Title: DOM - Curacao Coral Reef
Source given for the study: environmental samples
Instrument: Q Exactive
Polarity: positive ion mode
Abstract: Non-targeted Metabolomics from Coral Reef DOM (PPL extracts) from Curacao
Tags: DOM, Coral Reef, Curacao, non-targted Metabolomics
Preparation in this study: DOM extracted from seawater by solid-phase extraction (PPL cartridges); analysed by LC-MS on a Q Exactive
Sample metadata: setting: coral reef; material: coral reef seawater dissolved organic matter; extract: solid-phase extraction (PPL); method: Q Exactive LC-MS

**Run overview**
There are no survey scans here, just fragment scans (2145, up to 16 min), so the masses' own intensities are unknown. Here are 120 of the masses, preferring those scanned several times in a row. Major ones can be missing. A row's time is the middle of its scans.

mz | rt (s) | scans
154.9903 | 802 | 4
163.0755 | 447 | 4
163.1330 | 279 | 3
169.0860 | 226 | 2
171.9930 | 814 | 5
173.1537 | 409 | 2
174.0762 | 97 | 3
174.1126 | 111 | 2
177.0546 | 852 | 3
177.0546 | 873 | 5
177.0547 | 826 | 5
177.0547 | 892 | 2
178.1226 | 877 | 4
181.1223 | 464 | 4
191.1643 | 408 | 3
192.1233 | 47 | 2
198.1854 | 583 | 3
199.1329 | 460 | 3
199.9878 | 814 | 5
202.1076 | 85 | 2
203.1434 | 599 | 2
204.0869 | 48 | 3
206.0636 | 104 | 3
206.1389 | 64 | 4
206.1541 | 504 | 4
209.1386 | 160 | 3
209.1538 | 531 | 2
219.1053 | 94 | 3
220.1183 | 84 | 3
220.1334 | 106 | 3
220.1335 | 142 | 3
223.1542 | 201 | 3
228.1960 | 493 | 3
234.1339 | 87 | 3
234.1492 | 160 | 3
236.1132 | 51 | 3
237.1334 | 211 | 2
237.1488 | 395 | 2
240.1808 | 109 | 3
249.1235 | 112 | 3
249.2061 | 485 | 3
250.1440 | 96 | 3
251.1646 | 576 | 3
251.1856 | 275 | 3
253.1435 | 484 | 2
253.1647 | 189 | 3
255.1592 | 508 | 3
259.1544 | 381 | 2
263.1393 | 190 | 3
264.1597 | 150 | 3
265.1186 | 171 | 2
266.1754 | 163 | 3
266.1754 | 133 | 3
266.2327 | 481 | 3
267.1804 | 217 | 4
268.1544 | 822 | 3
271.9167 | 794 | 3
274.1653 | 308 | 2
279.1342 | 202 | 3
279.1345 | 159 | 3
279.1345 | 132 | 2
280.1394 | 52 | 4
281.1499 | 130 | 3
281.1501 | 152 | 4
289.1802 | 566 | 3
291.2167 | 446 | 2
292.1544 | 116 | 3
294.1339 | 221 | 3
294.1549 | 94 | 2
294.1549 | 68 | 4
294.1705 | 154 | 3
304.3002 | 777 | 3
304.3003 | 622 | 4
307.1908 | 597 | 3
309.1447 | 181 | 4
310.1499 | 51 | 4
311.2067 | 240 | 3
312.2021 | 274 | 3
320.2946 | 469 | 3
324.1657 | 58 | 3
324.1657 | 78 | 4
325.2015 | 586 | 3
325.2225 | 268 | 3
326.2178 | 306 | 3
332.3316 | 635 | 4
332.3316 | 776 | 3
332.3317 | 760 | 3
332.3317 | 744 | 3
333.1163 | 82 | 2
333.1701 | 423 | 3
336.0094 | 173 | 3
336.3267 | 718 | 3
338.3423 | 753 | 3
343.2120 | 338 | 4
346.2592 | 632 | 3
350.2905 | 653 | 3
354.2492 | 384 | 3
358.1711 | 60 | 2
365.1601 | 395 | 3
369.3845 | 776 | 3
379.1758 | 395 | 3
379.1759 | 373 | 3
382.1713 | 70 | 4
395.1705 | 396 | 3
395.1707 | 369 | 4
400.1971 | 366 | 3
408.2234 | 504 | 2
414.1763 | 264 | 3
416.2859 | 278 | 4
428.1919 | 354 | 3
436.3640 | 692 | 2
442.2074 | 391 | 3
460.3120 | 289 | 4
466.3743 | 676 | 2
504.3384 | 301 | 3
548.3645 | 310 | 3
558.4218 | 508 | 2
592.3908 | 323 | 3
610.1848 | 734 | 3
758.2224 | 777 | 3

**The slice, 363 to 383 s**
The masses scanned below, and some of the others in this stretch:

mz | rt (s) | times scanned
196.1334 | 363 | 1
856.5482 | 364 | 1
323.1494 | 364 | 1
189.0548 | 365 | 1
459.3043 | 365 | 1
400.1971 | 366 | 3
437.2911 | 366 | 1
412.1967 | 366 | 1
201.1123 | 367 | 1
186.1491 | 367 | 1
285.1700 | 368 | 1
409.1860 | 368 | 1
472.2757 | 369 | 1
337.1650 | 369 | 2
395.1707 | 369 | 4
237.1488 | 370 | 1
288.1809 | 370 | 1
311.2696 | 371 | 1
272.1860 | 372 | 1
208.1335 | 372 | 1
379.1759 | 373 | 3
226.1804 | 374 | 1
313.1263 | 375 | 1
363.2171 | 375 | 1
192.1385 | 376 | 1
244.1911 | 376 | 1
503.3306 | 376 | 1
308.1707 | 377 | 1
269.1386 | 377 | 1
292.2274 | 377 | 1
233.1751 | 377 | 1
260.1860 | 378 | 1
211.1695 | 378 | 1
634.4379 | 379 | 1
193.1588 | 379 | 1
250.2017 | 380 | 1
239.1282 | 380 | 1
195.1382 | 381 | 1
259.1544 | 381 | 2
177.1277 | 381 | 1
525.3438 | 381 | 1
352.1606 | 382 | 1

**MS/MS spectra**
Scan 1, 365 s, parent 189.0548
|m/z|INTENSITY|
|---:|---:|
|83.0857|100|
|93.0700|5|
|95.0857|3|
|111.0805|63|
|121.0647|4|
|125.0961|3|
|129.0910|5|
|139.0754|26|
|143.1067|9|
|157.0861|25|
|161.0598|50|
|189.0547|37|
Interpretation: Ion formula C11H9O3+; adduct and structure open. Some main peaks are unassigned, so the spectrum may be mixed.

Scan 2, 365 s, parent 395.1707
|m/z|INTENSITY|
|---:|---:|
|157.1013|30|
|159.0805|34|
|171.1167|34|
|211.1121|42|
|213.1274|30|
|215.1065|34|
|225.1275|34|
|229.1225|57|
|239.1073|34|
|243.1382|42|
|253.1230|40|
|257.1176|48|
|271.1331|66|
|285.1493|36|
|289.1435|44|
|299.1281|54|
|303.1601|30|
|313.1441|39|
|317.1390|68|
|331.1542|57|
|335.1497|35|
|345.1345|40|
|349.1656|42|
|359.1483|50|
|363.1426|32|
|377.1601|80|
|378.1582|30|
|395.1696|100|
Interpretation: Ion formula C20H27O8+; adduct and structure open.
Fragment ions:
- 395.1696 precursor
- 377.1601 C20H25O7+
- 359.1483 C20H23O6+
- 349.1656 C19H25O6+
- 335.1497 C18H23O6+
- 331.1542 C19H23O5+
- 317.1390 C18H21O5+
- 313.1441 C19H21O4+
- 303.1601 C18H23O4+
- 299.1281 C18H19O4+
- 289.1435 C17H21O4+
- 285.1493 C18H21O3+
- 271.1331 C17H19O3+
- 257.1176 C16H17O3+
- 253.1230 C17H17O2+
- 243.1382 C16H19O2+
- 229.1225 C15H17O2+
- 225.1275 C16H17O+
- 215.1065 C14H15O2+
- 213.1274 C15H17O+
- 211.1121 C15H15O+
- 171.1167 C13H15+
- 159.0805 C11H11O+
- 157.1013 C12H13+

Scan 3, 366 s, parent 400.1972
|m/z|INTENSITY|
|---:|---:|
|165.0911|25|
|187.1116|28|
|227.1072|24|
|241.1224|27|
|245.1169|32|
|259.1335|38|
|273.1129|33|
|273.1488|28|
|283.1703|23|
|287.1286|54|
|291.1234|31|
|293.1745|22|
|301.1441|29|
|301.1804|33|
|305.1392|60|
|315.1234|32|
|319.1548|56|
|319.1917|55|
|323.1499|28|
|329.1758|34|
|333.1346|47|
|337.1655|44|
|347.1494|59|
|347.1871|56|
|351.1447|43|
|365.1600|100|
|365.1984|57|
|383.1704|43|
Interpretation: Ion C19H30NO8+, likely [M+NH4]+ of C19H26O8; structure open.
Fragment ions:
- 383.1704 C19H27O8+
- 365.1600 C19H25O7+
- 351.1447 C18H23O7+
- 347.1494 C19H23O6+
- 337.1655 C18H25O6+
- 323.1499 C17H23O6+
- 319.1548 C18H23O5+
- 315.1234 C18H19O5+
- 305.1392 C17H21O5+
- 301.1441 C18H21O4+
- 293.1745 C17H25O4+
- 291.1234 C16H19O5+
- 287.1286 C17H19O4+
- 273.1488 C17H21O3+
- 273.1129 C16H17O4+
- 259.1335 C16H19O3+
- 241.1224 C16H17O2+
- 187.1116 C13H15O+
- 165.0911 C10H13O2+

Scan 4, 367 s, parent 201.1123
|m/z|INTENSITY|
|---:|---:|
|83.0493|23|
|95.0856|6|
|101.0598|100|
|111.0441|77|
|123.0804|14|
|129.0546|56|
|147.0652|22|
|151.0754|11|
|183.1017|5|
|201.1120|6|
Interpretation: Ion formula C10H17O4+; adduct and structure open.
Fragment ions:
- 201.1120 precursor
- 183.1017 C10H15O3+
- 151.0754 C9H11O2+
- 147.0652 C6H11O4+
- 129.0546 C6H9O3+
- 123.0804 C8H11O+
- 111.0441 C6H7O2+
- 101.0598 C5H9O2+
- 95.0856 C7H11+
- 83.0493 C5H7O+

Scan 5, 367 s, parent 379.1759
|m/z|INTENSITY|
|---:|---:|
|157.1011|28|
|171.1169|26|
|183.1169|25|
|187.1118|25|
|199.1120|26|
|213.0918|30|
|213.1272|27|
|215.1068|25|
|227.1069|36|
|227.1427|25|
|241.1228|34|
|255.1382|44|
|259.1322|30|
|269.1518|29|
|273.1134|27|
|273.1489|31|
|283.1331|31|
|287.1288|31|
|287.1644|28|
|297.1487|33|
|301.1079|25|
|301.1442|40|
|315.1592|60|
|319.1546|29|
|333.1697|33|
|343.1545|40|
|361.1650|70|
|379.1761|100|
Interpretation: Ion C20H27O7+, likely [M+H]+ of C20H26O7; structure open.
Fragment ions:
- 379.1761 precursor
- 361.1650 C20H25O6+
- 343.1545 C20H23O5+
- 333.1697 C19H25O5+
- 319.1546 C18H23O5+
- 315.1592 C19H23O4+
- 301.1442 C18H21O4+
- 301.1079 C17H17O5+
- 297.1487 C19H21O3+
- 287.1644 C18H23O3+
- 287.1288 C17H19O4+
- 283.1331 C18H19O3+
- 273.1489 C17H21O3+
- 259.1322 C16H19O3+
- 255.1382 C17H19O2+
- 241.1228 C16H17O2+
- 227.1427 C16H19O+
- 227.1069 C15H15O2+
- 215.1068 C14H15O2+
- 213.1272 C15H17O+
- 213.0918 C14H13O2+
- 199.1120 C14H15O+
- 187.1118 C13H15O+
- 183.1169 C14H15+
- 171.1169 C13H15+
- 157.1011 C12H13+

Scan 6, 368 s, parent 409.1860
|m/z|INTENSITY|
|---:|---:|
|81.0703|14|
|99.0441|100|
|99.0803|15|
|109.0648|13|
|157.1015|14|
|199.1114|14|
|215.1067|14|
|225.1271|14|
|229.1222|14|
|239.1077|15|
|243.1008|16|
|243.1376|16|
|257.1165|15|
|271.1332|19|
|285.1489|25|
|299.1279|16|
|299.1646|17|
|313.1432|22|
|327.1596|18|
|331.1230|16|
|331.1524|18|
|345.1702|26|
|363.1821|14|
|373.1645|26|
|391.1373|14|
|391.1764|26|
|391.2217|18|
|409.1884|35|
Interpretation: Ion C21H29O8+, likely [M+H]+ of C21H28O8; structure open.
Fragment ions:
- 409.1884 precursor
- 391.1764 C21H27O7+
- 373.1645 C21H25O6+
- 345.1702 C20H25O5+
- 327.1596 C20H23O4+
- 313.1432 C19H21O4+
- 299.1646 C19H23O3+
- 299.1279 C18H19O4+
- 285.1489 C18H21O3+
- 271.1332 C17H19O3+
- 257.1165 C16H17O3+
- 243.1376 C16H19O2+
- 243.1008 C15H15O3+
- 229.1222 C15H17O2+
- 225.1271 C16H17O+
- 215.1067 C14H15O2+
- 199.1114 C14H15O+
- 157.1015 C12H13+
- 109.0648 C7H9O+
- 99.0803 C6H11O+
- 99.0441 C5H7O2+
- 81.0703 C6H9+

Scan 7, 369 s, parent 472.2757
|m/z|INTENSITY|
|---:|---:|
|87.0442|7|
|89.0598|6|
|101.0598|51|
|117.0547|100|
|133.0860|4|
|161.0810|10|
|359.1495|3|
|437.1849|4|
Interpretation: Ion C20H42NO11+, likely [M+NH4]+ of C20H38O11; structure open.
Fragment ions:
- 161.0810 C7H13O4+
- 117.0547 C5H9O3+
- 101.0598 C5H9O2+
- 89.0598 C4H9O2+
- 87.0442 C4H7O2+

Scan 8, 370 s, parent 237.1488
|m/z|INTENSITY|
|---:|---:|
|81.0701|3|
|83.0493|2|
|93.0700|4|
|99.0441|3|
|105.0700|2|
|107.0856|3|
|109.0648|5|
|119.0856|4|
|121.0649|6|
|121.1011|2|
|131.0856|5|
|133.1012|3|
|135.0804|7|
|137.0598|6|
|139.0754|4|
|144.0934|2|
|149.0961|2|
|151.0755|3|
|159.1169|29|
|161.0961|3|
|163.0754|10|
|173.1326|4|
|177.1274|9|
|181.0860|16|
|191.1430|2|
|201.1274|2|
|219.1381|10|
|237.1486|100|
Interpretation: Ion formula C14H21O3+; adduct and structure open.
Fragment ions:
- 237.1486 precursor
- 219.1381 C14H19O2+
- 201.1274 C14H17O+
- 191.1430 C13H19O+
- 181.0860 C10H13O3+
- 177.1274 C12H17O+
- 173.1326 C13H17+
- 163.0754 C10H11O2+
- 161.0961 C11H13O+
- 159.1169 C12H15+
- 151.0755 C9H11O2+
- 149.0961 C10H13O+
- 139.0754 C8H11O2+
- 137.0598 C8H9O2+
- 135.0804 C9H11O+
- 133.1012 C10H13+
- 131.0856 C10H11+
- 121.1011 C9H13+
- 121.0649 C8H9O+
- 119.0856 C9H11+
- 109.0648 C7H9O+
- 107.0856 C8H11+
- 105.0700 C8H9+
- 99.0441 C5H7O2+
- 93.0700 C7H9+
- 83.0493 C5H7O+
- 81.0701 C6H9+

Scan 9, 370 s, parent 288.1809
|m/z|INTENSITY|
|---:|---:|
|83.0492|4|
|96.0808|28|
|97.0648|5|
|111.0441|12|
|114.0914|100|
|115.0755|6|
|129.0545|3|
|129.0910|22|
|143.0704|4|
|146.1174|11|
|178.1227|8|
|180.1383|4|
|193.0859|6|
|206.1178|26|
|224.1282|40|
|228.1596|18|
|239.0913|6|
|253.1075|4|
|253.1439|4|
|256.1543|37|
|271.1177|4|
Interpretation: Ion C14H26NO5+, likely [M+H]+ of C14H25NO5; structure open. Class: Fatty Acyls.
Chance of each structure for C14H25NO5 [M+H]+:
- 0.10 COC(=O)CCCCCNC(=O)CCCCCC(=O)O (in silico)
- 0.05 COC(=O)CCCCCNC(=O)CCCCC(=O)OC (in silico)
- 0.85 other
Fragment ions:
- 256.1543 C13H22NO4+
- 228.1596 C12H22NO3+
- 224.1282 C12H18NO3+
- 206.1178 C12H16NO2+
- 193.0859 C11H13O3+
- 180.1383 C11H18NO+
- 178.1227 C11H16NO+
- 146.1174 C7H16NO2+
- 143.0704 C7H11O3+
- 129.0910 C7H13O2+
- 115.0755 C6H11O2+
- 114.0914 C6H12NO+
- 111.0441 C6H7O2+
- 97.0648 C6H9O+
- 96.0808 C6H10N+

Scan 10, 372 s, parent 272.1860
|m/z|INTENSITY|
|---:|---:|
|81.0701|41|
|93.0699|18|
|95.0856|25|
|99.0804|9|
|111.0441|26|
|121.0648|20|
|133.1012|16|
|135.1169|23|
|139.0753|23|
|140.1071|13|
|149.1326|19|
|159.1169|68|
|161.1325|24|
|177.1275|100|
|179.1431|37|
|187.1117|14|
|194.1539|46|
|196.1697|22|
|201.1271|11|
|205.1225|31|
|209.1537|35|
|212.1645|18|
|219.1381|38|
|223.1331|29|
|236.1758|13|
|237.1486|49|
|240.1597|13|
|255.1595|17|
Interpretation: Ion formula C14H26NO4+; adduct and structure open.
Fragment ions:
- 255.1595 C14H23O4+
- 240.1597 C13H22NO3+
- 237.1486 C14H21O3+
- 223.1331 C13H19O3+
- 219.1381 C14H19O2+
- 212.1645 C12H22NO2+
- 209.1537 C13H21O2+
- 205.1225 C13H17O2+
- 201.1271 C14H17O+
- 196.1697 C12H22NO+
- 194.1539 C12H20NO+
- 187.1117 C13H15O+
- 179.1431 C12H19O+
- 177.1275 C12H17O+
- 161.1325 C12H17+
- 159.1169 C12H15+
- 149.1326 C11H17+
- 139.0753 C8H11O2+
- 135.1169 C10H15+
- 133.1012 C10H13+
- 121.0648 C8H9O+
- 111.0441 C6H7O2+
- 99.0804 C6H11O+
- 95.0856 C7H11+
- 93.0699 C7H9+
- 81.0701 C6H9+

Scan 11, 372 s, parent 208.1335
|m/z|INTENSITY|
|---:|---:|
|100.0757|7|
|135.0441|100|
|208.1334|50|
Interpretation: Ion formula C12H18NO2+; adduct and structure open. Class: Benzene and substituted derivatives.
Fragment ions:
- 208.1334 precursor
- 135.0441 C8H7O2+
- 100.0757 C5H10NO+

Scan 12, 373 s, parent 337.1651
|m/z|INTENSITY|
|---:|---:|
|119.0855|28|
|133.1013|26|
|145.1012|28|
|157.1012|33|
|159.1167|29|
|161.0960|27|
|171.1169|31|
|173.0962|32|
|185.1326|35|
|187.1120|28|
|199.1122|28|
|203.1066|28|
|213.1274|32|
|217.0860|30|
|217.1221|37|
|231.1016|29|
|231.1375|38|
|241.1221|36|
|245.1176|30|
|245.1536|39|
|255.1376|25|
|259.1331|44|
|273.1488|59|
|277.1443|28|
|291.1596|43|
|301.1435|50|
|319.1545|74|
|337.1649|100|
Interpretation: Ion formula C18H25O6+; adduct and structure open.
Fragment ions:
- 337.1649 precursor
- 319.1545 C18H23O5+
- 301.1435 C18H21O4+
- 291.1596 C17H23O4+
- 277.1443 C16H21O4+
- 273.1488 C17H21O3+
- 259.1331 C16H19O3+
- 255.1376 C17H19O2+
- 245.1536 C16H21O2+
- 245.1176 C15H17O3+
- 241.1221 C16H17O2+
- 231.1375 C15H19O2+
- 231.1016 C14H15O3+
- 217.1221 C14H17O2+
- 217.0860 C13H13O3+
- 213.1274 C15H17O+
- 203.1066 C13H15O2+
- 199.1122 C14H15O+
- 187.1120 C13H15O+
- 185.1326 C14H17+
- 173.0962 C12H13O+
- 171.1169 C13H15+
- 161.0960 C11H13O+
- 159.1167 C12H15+
- 157.1012 C12H13+
- 145.1012 C11H13+
- 133.1013 C10H13+
- 119.0855 C9H11+

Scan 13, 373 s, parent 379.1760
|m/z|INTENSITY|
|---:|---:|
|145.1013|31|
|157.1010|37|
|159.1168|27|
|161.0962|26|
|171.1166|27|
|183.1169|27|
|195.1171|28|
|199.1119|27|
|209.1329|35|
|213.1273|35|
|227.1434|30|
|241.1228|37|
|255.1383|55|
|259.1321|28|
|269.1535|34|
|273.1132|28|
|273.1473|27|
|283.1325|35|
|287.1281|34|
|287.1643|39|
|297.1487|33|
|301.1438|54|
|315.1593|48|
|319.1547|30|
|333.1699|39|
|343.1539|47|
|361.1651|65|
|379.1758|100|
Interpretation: Ion C20H27O7+, likely [M+H]+ of C20H26O7; structure open.
Fragment ions:
- 379.1758 precursor
- 361.1651 C20H25O6+
- 343.1539 C20H23O5+
- 333.1699 C19H25O5+
- 319.1547 C18H23O5+
- 315.1593 C19H23O4+
- 301.1438 C18H21O4+
- 297.1487 C19H21O3+
- 287.1643 C18H23O3+
- 287.1281 C17H19O4+
- 283.1325 C18H19O3+
- 273.1132 C16H17O4+
- 269.1535 C18H21O2+
- 259.1321 C16H19O3+
- 255.1383 C17H19O2+
- 241.1228 C16H17O2+
- 227.1434 C16H19O+
- 213.1273 C15H17O+
- 209.1329 C16H17+
- 199.1119 C14H15O+
- 195.1171 C15H15+
- 183.1169 C14H15+
- 171.1166 C13H15+
- 161.0962 C11H13O+
- 159.1168 C12H15+
- 157.1010 C12H13+
- 145.1013 C11H13+

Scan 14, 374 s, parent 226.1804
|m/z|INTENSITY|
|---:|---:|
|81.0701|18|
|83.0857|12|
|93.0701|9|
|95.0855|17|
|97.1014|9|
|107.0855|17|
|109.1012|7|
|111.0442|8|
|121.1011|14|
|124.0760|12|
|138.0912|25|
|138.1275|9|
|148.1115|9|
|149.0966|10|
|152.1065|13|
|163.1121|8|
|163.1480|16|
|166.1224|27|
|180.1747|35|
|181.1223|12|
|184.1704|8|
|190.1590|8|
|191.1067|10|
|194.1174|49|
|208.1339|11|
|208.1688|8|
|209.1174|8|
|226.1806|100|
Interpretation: Ion formula C13H24NO2+; adduct and structure open.
Fragment ions:
- 226.1806 precursor
- 208.1688 C13H22NO+
- 190.1590 C13H20N+
- 184.1704 C11H22NO+
- 181.1223 C11H17O2+
- 180.1747 C12H22N+
- 166.1224 C10H16NO+
- 163.1480 C12H19+
- 163.1121 C11H15O+
- 152.1065 C9H14NO+
- 149.0966 C10H13O+
- 148.1115 C10H14N+
- 138.1275 C9H16N+
- 138.0912 C8H12NO+
- 124.0760 C7H10NO+
- 121.1011 C9H13+
- 111.0442 C6H7O2+
- 109.1012 C8H13+
- 107.0855 C8H11+
- 97.1014 C7H13+
- 95.0855 C7H11+
- 93.0701 C7H9+
- 83.0857 C6H11+
- 81.0701 C6H9+

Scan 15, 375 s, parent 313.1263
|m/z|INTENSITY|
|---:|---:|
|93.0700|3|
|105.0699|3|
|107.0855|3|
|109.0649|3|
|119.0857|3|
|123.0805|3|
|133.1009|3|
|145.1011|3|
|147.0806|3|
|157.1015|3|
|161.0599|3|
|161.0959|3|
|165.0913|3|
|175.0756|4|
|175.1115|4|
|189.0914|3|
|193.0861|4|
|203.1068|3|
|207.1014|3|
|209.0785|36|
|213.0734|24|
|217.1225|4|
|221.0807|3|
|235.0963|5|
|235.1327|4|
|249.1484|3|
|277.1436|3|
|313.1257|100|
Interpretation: Ion C13H22NaO7+, likely [M+Na]+ of C13H22O7; structure open.
Chance of each structure for C13H22O7 [M+Na]+:
- 0.11 COC(=O)CC(C)OC(=O)CC(C)OC(=O)CC(C)O
- 0.89 other
Fragment ions:
- 313.1257 precursor
- 235.0963 C13H15O4+
- 221.0807 C12H13O4+
- 213.0734 C8H14NaO5+
- 209.0785 C9H14NaO4+
- 207.1014 C12H15O3+
- 193.0861 C11H13O3+
- 189.0914 C12H13O2+
- 175.1115 C12H15O+
- 175.0756 C11H11O2+
- 165.0913 C10H13O2+
- 161.0959 C11H13O+
- 161.0599 C10H9O2+
- 157.1015 C12H13+
- 147.0806 C10H11O+
- 145.1011 C11H13+
- 133.1009 C10H13+
- 123.0805 C8H11O+
- 119.0857 C9H11+
- 109.0649 C7H9O+
- 107.0855 C8H11+
- 105.0699 C8H9+
- 93.0700 C7H9+

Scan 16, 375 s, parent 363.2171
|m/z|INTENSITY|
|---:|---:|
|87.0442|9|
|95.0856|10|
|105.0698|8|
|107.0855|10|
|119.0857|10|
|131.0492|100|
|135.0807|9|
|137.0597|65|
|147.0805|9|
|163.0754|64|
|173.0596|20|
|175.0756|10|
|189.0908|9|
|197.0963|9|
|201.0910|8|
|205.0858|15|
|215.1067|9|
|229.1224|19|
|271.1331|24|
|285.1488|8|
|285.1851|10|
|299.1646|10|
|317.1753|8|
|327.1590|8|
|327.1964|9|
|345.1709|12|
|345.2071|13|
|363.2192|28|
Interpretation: Ion C21H31O5+, likely [M+H]+ of C21H30O5; structure open.
Fragment ions:
- 363.2192 precursor
- 345.2071 C21H29O4+
- 327.1964 C21H27O3+
- 317.1753 C19H25O4+
- 299.1646 C19H23O3+
- 285.1851 C19H25O2+
- 285.1488 C18H21O3+
- 229.1224 C15H17O2+
- 215.1067 C14H15O2+
- 205.0858 C12H13O3+
- 201.0910 C13H13O2+
- 197.0963 C14H13O+
- 189.0908 C12H13O2+
- 175.0756 C11H11O2+
- 173.0596 C11H9O2+
- 163.0754 C10H11O2+
- 147.0805 C10H11O+
- 137.0597 C8H9O2+
- 135.0807 C9H11O+
- 131.0492 C9H7O+
- 119.0857 C9H11+
- 107.0855 C8H11+
- 105.0698 C8H9+
- 95.0856 C7H11+
- 87.0442 C4H7O2+

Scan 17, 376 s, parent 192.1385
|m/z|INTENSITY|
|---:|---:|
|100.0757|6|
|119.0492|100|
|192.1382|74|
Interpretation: Ion formula C12H18NO+; adduct and structure open. Class: Benzene and substituted derivatives.
Fragment ions:
- 192.1382 precursor
- 119.0492 C8H7O+
- 100.0757 C5H10NO+

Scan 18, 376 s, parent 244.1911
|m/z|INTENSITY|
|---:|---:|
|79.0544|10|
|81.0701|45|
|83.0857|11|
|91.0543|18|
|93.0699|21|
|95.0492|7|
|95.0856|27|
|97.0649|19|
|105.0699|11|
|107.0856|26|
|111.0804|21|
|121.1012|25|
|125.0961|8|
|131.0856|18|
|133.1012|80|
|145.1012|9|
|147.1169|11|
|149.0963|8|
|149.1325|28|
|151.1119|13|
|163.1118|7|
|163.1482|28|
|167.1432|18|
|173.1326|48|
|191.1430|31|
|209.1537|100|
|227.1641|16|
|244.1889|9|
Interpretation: Ion C13H26NO3+, likely [M+NH4]+ of C13H22O3; structure open.
Chance of each structure for C13H22O3 [M+NH4]+:
- 0.28 tridecane-2,7,12-trione, CC(=O)CCCCC(=O)CCCCC(C)=O
- 0.72 other
Fragment ions:
- 244.1889 precursor
- 227.1641 C13H23O3+
- 209.1537 C13H21O2+
- 191.1430 C13H19O+
- 173.1326 C13H17+
- 167.1432 C11H19O+
- 163.1482 C12H19+
- 163.1118 C11H15O+
- 151.1119 C10H15O+
- 149.1325 C11H17+
- 149.0963 C10H13O+
- 147.1169 C11H15+
- 145.1012 C11H13+
- 133.1012 C10H13+
- 131.0856 C10H11+
- 125.0961 C8H13O+
- 121.1012 C9H13+
- 111.0804 C7H11O+
- 107.0856 C8H11+
- 105.0699 C8H9+
- 97.0649 C6H9O+
- 95.0856 C7H11+
- 95.0492 C6H7O+
- 93.0699 C7H9+
- 91.0543 C7H7+
- 83.0857 C6H11+
- 81.0701 C6H9+
- 79.0544 C6H7+

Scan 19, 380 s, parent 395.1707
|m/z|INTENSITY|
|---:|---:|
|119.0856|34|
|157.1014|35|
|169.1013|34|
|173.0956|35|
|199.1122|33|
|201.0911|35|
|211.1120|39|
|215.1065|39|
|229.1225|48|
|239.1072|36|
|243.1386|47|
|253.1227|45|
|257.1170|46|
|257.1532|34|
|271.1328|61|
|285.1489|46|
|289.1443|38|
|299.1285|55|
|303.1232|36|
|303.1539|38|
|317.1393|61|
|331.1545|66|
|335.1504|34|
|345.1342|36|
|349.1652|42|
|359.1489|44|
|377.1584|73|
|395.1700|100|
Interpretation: Ion C20H27O8+, likely [M+H]+ of C20H26O8; structure open.
Fragment ions:
- 395.1700 precursor
- 377.1584 C20H25O7+
- 359.1489 C20H23O6+
- 349.1652 C19H25O6+
- 345.1342 C19H21O6+
- 331.1545 C19H23O5+
- 317.1393 C18H21O5+
- 303.1232 C17H19O5+
- 299.1285 C18H19O4+
- 289.1443 C17H21O4+
- 285.1489 C18H21O3+
- 271.1328 C17H19O3+
- 257.1532 C17H21O2+
- 257.1170 C16H17O3+
- 253.1227 C17H17O2+
- 243.1386 C16H19O2+
- 229.1225 C15H17O2+
- 215.1065 C14H15O2+
- 211.1120 C15H15O+
- 201.0911 C13H13O2+
- 199.1122 C14H15O+
- 173.0956 C12H13O+
- 169.1013 C13H13+
- 157.1014 C12H13+
- 119.0856 C9H11+

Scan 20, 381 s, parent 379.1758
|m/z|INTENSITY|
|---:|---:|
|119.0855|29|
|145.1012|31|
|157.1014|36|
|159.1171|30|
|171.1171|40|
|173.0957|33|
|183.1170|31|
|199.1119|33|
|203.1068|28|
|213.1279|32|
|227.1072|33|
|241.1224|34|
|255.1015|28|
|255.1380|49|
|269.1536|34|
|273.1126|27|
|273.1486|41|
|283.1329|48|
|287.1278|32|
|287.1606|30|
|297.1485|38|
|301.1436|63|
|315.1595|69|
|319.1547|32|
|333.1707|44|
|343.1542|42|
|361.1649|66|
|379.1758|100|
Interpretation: Ion formula C20H27O7+; adduct and structure open.
Fragment ions:
- 379.1758 precursor
- 361.1649 C20H25O6+
- 343.1542 C20H23O5+
- 333.1707 C19H25O5+
- 319.1547 C18H23O5+
- 315.1595 C19H23O4+
- 301.1436 C18H21O4+
- 297.1485 C19H21O3+
- 287.1278 C17H19O4+
- 283.1329 C18H19O3+
- 273.1486 C17H21O3+
- 273.1126 C16H17O4+
- 269.1536 C18H21O2+
- 255.1380 C17H19O2+
- 241.1224 C16H17O2+
- 227.1072 C15H15O2+
- 213.1279 C15H17O+
- 203.1068 C13H15O2+
- 199.1119 C14H15O+
- 183.1170 C14H15+
- 173.0957 C12H13O+
- 171.1171 C13H15+
- 159.1171 C12H15+
- 157.1014 C12H13+
- 145.1012 C11H13+
- 119.0855 C9H11+

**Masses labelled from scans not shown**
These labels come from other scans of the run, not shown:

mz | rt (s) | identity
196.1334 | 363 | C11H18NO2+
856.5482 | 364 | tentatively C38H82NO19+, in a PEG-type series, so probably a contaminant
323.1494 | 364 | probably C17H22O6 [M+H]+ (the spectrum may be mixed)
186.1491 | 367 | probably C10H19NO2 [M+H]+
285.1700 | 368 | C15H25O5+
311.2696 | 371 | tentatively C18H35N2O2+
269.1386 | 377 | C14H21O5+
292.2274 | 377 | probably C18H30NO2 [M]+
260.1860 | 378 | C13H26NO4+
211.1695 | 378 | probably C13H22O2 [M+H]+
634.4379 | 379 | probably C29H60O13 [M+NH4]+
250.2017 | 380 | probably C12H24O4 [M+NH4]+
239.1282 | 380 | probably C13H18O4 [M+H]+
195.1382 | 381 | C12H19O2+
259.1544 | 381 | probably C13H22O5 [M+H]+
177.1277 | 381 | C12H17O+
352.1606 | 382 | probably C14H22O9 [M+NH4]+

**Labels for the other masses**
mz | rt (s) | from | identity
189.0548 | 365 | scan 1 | probably C11H9O3+ (the spectrum may be mixed)
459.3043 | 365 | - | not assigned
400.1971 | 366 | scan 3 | probably C19H26O8 [M+NH4]+
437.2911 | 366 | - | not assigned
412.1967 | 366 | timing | probably [M+NH4]+ of the molecule that gives 395.1707 (C20H26O8)
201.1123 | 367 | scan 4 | C10H17O4+
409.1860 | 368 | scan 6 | probably C21H28O8 [M+H]+
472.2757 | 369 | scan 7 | probably C20H38O11 [M+NH4]+
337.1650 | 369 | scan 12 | C18H25O6+
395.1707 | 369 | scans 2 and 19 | probably C20H26O8 [M+H]+
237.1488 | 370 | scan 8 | C14H21O3+
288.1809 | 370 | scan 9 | probably C14H25NO5 [M+H]+
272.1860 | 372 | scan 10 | C14H26NO4+
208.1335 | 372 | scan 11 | C12H18NO2+
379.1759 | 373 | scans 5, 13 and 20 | probably C20H26O7 [M+H]+
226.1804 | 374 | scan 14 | C13H24NO2+
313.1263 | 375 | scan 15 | probably C13H22O7 [M+Na]+
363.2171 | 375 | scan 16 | probably C21H30O5 [M+H]+
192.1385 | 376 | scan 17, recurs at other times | C12H18NO+ (perhaps background, or a peak's tail)
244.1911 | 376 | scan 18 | probably C13H22O3 [M+NH4]+
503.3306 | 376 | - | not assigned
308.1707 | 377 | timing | probably [M+NH4]+ of the molecule that gives 313.1263 (C13H22O7)
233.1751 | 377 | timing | probably [M+H]+ of the molecule that gives 250.2017 (C12H24O4)
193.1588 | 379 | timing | probably [M+H-H2O]+ of the molecule that gives 211.1695 (C13H22O2)
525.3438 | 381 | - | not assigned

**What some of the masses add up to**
- At 369 s, 2 masses probably come from one molecule, C20H26O8: 395.1707 [M+H]+ and 412.1967 [M+NH4]+.
- At 375 s, 2 masses probably come from one molecule, C13H22O7: 313.1263 [M+Na]+ and 308.1707 [M+NH4]+.
- At 378 s, 2 masses probably come from one molecule, C13H22O2: 211.1695 [M+H]+ and 193.1588 [M+H-H2O]+.
- At 380 s, 2 masses probably come from one molecule, C12H24O4: 250.2017 [M+NH4]+ and 233.1751 [M+H]+.